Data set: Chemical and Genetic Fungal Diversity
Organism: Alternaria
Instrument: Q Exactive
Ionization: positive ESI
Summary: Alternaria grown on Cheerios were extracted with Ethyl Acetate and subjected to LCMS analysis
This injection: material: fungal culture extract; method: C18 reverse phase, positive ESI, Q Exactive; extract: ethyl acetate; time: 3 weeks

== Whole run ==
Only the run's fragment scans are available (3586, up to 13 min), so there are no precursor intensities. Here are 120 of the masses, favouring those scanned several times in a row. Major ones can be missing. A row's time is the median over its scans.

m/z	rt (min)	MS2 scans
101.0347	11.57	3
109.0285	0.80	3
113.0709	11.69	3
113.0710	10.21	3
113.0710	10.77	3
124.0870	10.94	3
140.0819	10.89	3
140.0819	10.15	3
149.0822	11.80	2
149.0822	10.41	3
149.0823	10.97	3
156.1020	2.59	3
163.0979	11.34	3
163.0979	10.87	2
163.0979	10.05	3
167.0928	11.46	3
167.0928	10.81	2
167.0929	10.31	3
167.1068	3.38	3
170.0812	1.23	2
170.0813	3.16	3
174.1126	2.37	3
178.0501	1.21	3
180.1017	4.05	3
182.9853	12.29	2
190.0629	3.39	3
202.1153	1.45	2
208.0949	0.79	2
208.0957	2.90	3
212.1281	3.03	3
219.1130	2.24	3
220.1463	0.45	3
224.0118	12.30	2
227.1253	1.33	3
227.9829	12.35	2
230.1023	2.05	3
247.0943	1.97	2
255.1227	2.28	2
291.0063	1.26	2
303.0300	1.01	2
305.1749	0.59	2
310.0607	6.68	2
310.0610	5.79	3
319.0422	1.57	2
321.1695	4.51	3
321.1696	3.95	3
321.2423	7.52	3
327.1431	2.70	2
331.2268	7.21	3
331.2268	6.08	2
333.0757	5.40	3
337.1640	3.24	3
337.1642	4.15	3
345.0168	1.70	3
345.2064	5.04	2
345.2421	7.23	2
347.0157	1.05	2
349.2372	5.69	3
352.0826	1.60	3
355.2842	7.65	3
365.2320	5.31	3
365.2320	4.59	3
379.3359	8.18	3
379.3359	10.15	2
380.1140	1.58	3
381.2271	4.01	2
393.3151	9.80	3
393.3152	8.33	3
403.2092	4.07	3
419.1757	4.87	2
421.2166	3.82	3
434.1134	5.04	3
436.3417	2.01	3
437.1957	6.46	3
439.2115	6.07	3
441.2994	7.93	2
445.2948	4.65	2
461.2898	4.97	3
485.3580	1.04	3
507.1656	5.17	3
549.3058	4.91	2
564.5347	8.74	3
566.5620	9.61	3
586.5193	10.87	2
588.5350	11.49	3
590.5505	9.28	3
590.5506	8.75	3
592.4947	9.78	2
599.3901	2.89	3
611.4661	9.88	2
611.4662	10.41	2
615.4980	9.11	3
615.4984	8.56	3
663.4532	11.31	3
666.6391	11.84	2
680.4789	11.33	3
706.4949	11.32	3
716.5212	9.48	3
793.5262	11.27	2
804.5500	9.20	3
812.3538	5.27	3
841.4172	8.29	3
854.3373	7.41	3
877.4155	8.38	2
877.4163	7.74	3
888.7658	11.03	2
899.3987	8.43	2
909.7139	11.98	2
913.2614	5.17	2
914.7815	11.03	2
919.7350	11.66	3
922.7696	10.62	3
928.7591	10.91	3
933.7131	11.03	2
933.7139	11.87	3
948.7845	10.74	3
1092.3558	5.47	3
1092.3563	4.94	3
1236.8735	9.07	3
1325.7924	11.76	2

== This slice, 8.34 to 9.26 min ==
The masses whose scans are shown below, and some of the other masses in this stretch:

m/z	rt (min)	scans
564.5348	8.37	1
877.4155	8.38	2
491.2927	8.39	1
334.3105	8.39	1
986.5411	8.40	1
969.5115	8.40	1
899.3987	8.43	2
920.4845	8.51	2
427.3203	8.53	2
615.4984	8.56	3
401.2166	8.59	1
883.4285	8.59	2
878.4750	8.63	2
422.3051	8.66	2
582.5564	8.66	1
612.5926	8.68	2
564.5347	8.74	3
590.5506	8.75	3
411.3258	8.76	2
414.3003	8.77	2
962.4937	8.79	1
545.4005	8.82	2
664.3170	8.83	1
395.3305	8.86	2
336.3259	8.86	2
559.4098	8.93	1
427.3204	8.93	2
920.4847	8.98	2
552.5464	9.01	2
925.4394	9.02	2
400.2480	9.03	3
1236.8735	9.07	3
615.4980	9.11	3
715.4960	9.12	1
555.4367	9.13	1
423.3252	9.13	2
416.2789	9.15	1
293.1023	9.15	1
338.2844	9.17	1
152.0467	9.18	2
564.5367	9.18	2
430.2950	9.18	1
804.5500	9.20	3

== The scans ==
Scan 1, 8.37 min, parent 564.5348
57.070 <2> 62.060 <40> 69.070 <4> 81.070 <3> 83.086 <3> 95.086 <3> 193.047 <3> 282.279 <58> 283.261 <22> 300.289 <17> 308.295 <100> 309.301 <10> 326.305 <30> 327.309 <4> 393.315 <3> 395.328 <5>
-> Ion C36H70NO3+, likely [M+H]+ of C36H69NO3; structure open. Estimated probability 0.91. Class: Fatty Acyls.
Ranked candidates for C36H69NO3 [M+H]+:
  N-hexadecanoyl-N-(2-hydroxyethyl)octadec-9-enamide, CCCCCCCCC=CCCCCCCCC(=O)N(CCO)C(=O)CCCCCCCCCCCCCCC 0.19
  CCCCCCCCC=CCCCCCCCC(=O)NCCOC(=O)CCCCCCCCCCCCCCC (in silico) 0.10
  CCCCCCCCC=CCCCCCCCC(=O)OCCNC(=O)CCCCCCCCCCCCCCC (in silico) 0.07
  not listed 0.64

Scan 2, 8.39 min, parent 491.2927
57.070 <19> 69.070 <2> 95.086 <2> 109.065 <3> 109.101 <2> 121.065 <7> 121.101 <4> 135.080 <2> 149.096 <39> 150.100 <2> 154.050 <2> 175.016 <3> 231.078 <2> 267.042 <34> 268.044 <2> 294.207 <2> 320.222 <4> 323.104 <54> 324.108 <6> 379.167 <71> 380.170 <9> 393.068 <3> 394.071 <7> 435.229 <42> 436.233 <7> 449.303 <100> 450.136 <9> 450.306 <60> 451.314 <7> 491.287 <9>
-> Ion C28H44O5P+, likely [M+H]+ of C28H43O5P; structure open. Estimated probability 0.91.

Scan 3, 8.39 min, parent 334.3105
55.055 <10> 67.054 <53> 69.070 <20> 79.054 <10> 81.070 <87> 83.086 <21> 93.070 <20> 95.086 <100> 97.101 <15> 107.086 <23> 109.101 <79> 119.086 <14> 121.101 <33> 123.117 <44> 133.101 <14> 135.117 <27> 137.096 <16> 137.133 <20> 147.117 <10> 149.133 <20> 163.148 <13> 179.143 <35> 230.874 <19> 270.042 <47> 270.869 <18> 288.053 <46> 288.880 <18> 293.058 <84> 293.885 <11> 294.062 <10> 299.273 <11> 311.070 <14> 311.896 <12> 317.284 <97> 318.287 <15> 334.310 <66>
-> Ion formula C22H40NO+; adduct and structure open. Estimated probability 1.00.

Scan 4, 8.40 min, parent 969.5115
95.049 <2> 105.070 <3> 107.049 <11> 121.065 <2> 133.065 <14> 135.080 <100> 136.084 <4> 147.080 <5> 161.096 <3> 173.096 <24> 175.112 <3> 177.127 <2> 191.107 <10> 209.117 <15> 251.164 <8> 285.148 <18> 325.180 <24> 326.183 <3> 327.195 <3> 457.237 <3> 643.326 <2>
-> Ion formula probably C60H73O11+. Another ion of the same compound would help confirm this. Estimated probability 0.64.

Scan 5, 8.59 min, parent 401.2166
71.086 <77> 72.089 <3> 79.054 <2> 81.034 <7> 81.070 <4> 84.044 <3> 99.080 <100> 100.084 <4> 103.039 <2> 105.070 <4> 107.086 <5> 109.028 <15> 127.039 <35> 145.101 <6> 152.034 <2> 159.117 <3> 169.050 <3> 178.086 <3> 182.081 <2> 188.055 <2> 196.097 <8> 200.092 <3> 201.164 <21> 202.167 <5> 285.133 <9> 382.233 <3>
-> Ion C20H33O8+, likely [M+H]+ of C20H32O8; structure open. Estimated probability 0.74.

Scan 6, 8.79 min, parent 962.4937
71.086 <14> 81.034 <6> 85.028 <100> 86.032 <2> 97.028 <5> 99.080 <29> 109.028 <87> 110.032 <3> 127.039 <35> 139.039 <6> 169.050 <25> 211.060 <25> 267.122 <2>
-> Ion formula probably C46H76NO20+. Estimated probability 0.58.

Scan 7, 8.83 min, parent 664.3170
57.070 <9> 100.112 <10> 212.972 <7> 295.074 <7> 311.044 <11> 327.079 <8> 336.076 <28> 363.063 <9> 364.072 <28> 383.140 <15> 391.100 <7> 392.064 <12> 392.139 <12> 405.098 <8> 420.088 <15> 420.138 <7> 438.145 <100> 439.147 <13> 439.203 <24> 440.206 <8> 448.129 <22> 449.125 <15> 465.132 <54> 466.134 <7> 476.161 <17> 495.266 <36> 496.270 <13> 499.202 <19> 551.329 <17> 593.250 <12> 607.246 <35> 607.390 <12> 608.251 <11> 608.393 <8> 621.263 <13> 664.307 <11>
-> Low-mass fragments fit 100.112 C6H14N+, 57.070 C4H9+.

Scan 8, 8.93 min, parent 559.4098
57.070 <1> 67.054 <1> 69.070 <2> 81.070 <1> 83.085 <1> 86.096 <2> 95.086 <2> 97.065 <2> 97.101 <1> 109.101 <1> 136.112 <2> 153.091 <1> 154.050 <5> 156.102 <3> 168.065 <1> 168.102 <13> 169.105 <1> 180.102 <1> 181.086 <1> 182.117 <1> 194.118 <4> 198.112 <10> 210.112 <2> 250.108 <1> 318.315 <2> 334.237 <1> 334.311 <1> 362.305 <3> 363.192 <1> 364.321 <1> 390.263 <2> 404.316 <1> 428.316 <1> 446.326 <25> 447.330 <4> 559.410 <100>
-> Formula candidates: C33H55N2O5+, score 0.70. The first would be C33H54N2O5 as [M+H]+. Low-mass fragments fit 156.102 C8H14NO2+, 154.050 C7H8NO3+, 136.112 C9H14N+, 86.096 C5H12N+, 69.070 C5H9+.

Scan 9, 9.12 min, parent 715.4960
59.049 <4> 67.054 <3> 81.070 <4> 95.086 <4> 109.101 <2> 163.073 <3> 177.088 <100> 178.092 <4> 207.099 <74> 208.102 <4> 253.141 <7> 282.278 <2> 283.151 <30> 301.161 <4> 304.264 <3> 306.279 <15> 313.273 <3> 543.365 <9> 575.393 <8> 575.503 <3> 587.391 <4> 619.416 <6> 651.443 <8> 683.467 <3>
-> Not annotated.

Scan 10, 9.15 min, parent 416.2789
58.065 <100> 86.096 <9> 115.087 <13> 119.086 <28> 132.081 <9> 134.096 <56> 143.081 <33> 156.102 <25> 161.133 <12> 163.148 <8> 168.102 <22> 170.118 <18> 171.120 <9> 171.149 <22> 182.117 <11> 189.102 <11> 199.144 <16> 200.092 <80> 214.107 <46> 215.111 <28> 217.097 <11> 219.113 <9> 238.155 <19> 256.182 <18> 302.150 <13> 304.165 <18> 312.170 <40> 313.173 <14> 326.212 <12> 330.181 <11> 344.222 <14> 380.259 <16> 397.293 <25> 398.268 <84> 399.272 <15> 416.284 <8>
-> Ion C25H38NO4+, likely [M+H]+ of C25H37NO4; structure open. Estimated probability 0.99.
Ranked candidates for C25H37NO4 [M+H]+:
  CC1CC(C)C2C(C=CC(C3(C)OC3C)C2C(=O)C2=C(O)C(C(C)C)N(C)C2=O)C1 0.27
  not listed 0.73

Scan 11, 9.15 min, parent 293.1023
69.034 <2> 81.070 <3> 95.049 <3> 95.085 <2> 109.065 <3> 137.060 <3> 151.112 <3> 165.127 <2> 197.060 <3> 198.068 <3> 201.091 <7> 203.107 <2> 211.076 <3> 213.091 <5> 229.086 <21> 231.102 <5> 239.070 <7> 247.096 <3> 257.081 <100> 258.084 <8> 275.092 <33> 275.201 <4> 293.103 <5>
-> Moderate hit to Altenuene, COc1cc(O)c2c(c1)C1=CC(O)C(O)CC1(C)OC2=O; C15H16O6 as [M+H]+. The formula is firmer than the structure.

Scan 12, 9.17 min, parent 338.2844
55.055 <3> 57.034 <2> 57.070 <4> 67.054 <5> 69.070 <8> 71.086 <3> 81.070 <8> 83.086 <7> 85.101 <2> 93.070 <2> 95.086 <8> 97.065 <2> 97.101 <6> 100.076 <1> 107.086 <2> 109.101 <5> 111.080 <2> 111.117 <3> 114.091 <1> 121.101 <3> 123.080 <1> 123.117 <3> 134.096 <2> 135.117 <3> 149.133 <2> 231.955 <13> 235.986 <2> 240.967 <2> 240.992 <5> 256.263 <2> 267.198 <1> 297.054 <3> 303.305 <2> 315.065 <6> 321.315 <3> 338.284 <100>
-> Low-mass fragments fit 97.101 C7H13+, 95.086 C7H11+, 83.086 C6H11+, 81.070 C6H9+, 69.070 C5H9+.

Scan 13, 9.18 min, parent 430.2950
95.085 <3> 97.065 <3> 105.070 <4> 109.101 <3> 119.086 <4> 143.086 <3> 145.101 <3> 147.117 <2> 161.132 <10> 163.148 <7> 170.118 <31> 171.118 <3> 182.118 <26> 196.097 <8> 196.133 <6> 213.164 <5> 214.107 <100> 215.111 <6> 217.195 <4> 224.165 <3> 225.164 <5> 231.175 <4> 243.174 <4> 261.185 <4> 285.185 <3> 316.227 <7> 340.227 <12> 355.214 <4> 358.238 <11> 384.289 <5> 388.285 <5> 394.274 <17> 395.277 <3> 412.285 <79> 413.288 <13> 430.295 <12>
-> C26H39NO4, [M+H]+, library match (level 2). SMILES C(C)C(C)c1c(O)c(C(=O)C2C3C(C)CC(C)CC3C=CC2C2(C)OC2C)c(O)n1C

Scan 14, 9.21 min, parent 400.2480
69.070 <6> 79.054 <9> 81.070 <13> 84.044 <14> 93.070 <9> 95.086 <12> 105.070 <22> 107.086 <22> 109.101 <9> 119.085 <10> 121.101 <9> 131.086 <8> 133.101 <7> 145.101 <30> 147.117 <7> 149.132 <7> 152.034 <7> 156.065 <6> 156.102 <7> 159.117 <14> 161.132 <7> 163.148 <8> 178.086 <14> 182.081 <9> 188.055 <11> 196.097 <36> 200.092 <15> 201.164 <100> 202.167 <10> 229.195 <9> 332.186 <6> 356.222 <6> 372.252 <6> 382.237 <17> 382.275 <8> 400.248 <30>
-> [M+H]+ of C24H33NO4. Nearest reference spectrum Altersetin, CC=CC=CC1C=CC2CC(C)CCC2C1(C)C(O)=C1C(=O)C(C(C)O)N=C1O; the fit is partial, so an isomer is as likely. The isomer CC=CC=CC1C=CC2CC(C)CCC2C1(C)C(=O)c1c(O)[nH]c(C(C)O)c1O fits about as well.

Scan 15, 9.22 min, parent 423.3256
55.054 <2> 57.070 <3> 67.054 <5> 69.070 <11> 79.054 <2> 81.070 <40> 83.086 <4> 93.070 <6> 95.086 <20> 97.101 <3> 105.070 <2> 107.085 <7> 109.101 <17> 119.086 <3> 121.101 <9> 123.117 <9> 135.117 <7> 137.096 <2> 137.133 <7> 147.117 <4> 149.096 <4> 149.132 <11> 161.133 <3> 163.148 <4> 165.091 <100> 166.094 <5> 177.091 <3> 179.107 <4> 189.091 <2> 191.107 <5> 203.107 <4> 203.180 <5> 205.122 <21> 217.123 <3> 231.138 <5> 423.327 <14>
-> Ion formula C29H43O2+; adduct and structure open. Estimated probability 1.00. Class: Prenol lipids.

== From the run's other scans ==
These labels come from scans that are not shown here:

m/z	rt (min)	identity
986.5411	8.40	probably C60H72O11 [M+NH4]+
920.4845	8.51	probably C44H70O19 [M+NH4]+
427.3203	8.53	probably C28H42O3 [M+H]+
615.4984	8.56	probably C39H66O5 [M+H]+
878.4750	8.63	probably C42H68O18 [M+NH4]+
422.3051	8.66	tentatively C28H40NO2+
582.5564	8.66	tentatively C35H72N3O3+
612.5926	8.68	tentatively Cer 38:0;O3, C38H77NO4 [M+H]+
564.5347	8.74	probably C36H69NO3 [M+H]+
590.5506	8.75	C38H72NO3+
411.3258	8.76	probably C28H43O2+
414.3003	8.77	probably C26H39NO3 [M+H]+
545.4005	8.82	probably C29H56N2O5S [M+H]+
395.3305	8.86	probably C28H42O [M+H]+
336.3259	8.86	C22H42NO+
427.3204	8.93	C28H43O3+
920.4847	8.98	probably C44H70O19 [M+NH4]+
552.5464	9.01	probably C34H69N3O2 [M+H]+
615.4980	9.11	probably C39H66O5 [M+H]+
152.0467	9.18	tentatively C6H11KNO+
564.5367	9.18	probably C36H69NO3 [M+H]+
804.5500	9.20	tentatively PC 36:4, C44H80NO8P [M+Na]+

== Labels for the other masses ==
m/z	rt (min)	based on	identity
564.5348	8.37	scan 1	probably C36H69NO3 [M+H]+
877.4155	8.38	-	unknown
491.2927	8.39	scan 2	probably C28H43O5P [M+H]+
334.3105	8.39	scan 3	C22H40NO+
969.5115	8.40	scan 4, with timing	probably [M+H]+ of the molecule that gives 986.5411 (C60H72O11)
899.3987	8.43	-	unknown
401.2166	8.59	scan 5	probably C20H32O8 [M+H]+
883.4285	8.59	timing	probably [M+Na]+ of the molecule that gives 878.4750 (C42H68O18)
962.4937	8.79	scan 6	tentatively C46H76NO20+
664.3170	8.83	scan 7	unknown
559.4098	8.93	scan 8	unknown
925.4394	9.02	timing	probably [M+Na]+ of the molecule that gives 920.4847 (C44H70O19)
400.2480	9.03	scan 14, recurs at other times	tentatively Altersetin or an isomer, C24H33NO4 [M+H]+ (perhaps background, or a peak's tail)
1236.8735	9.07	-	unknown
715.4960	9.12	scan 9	unknown
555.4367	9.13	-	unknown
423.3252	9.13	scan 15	C29H43O2+
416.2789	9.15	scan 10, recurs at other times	probably C25H37NO4 [M+H]+ (perhaps background, or a peak's tail)
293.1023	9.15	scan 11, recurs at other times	tentatively Altenuene or an isomer, C15H16O6 [M+H]+ (perhaps background, or a peak's tail)
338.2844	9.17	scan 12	unknown
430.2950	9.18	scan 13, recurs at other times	putatively CCC(C)c1c(O)c(C(=O)C2C3C(C)CC(C)CC3C=CC2C2(C)OC2C)c(O)n1C, C26H39NO4 [M+H]+ (perhaps background, or a peak's tail)

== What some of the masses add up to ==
- At 8.40 min, 2 masses probably come from one molecule, C60H72O11: 986.5411 [M+NH4]+ and 969.5115 [M+H]+.
- At 8.63 min, 2 masses probably come from one molecule, C42H68O18: 878.4750 [M+NH4]+ and 883.4285 [M+Na]+.
- At 8.98 min, 2 masses probably come from one molecule, C44H70O19: 920.4847 [M+NH4]+ and 925.4394 [M+Na]+.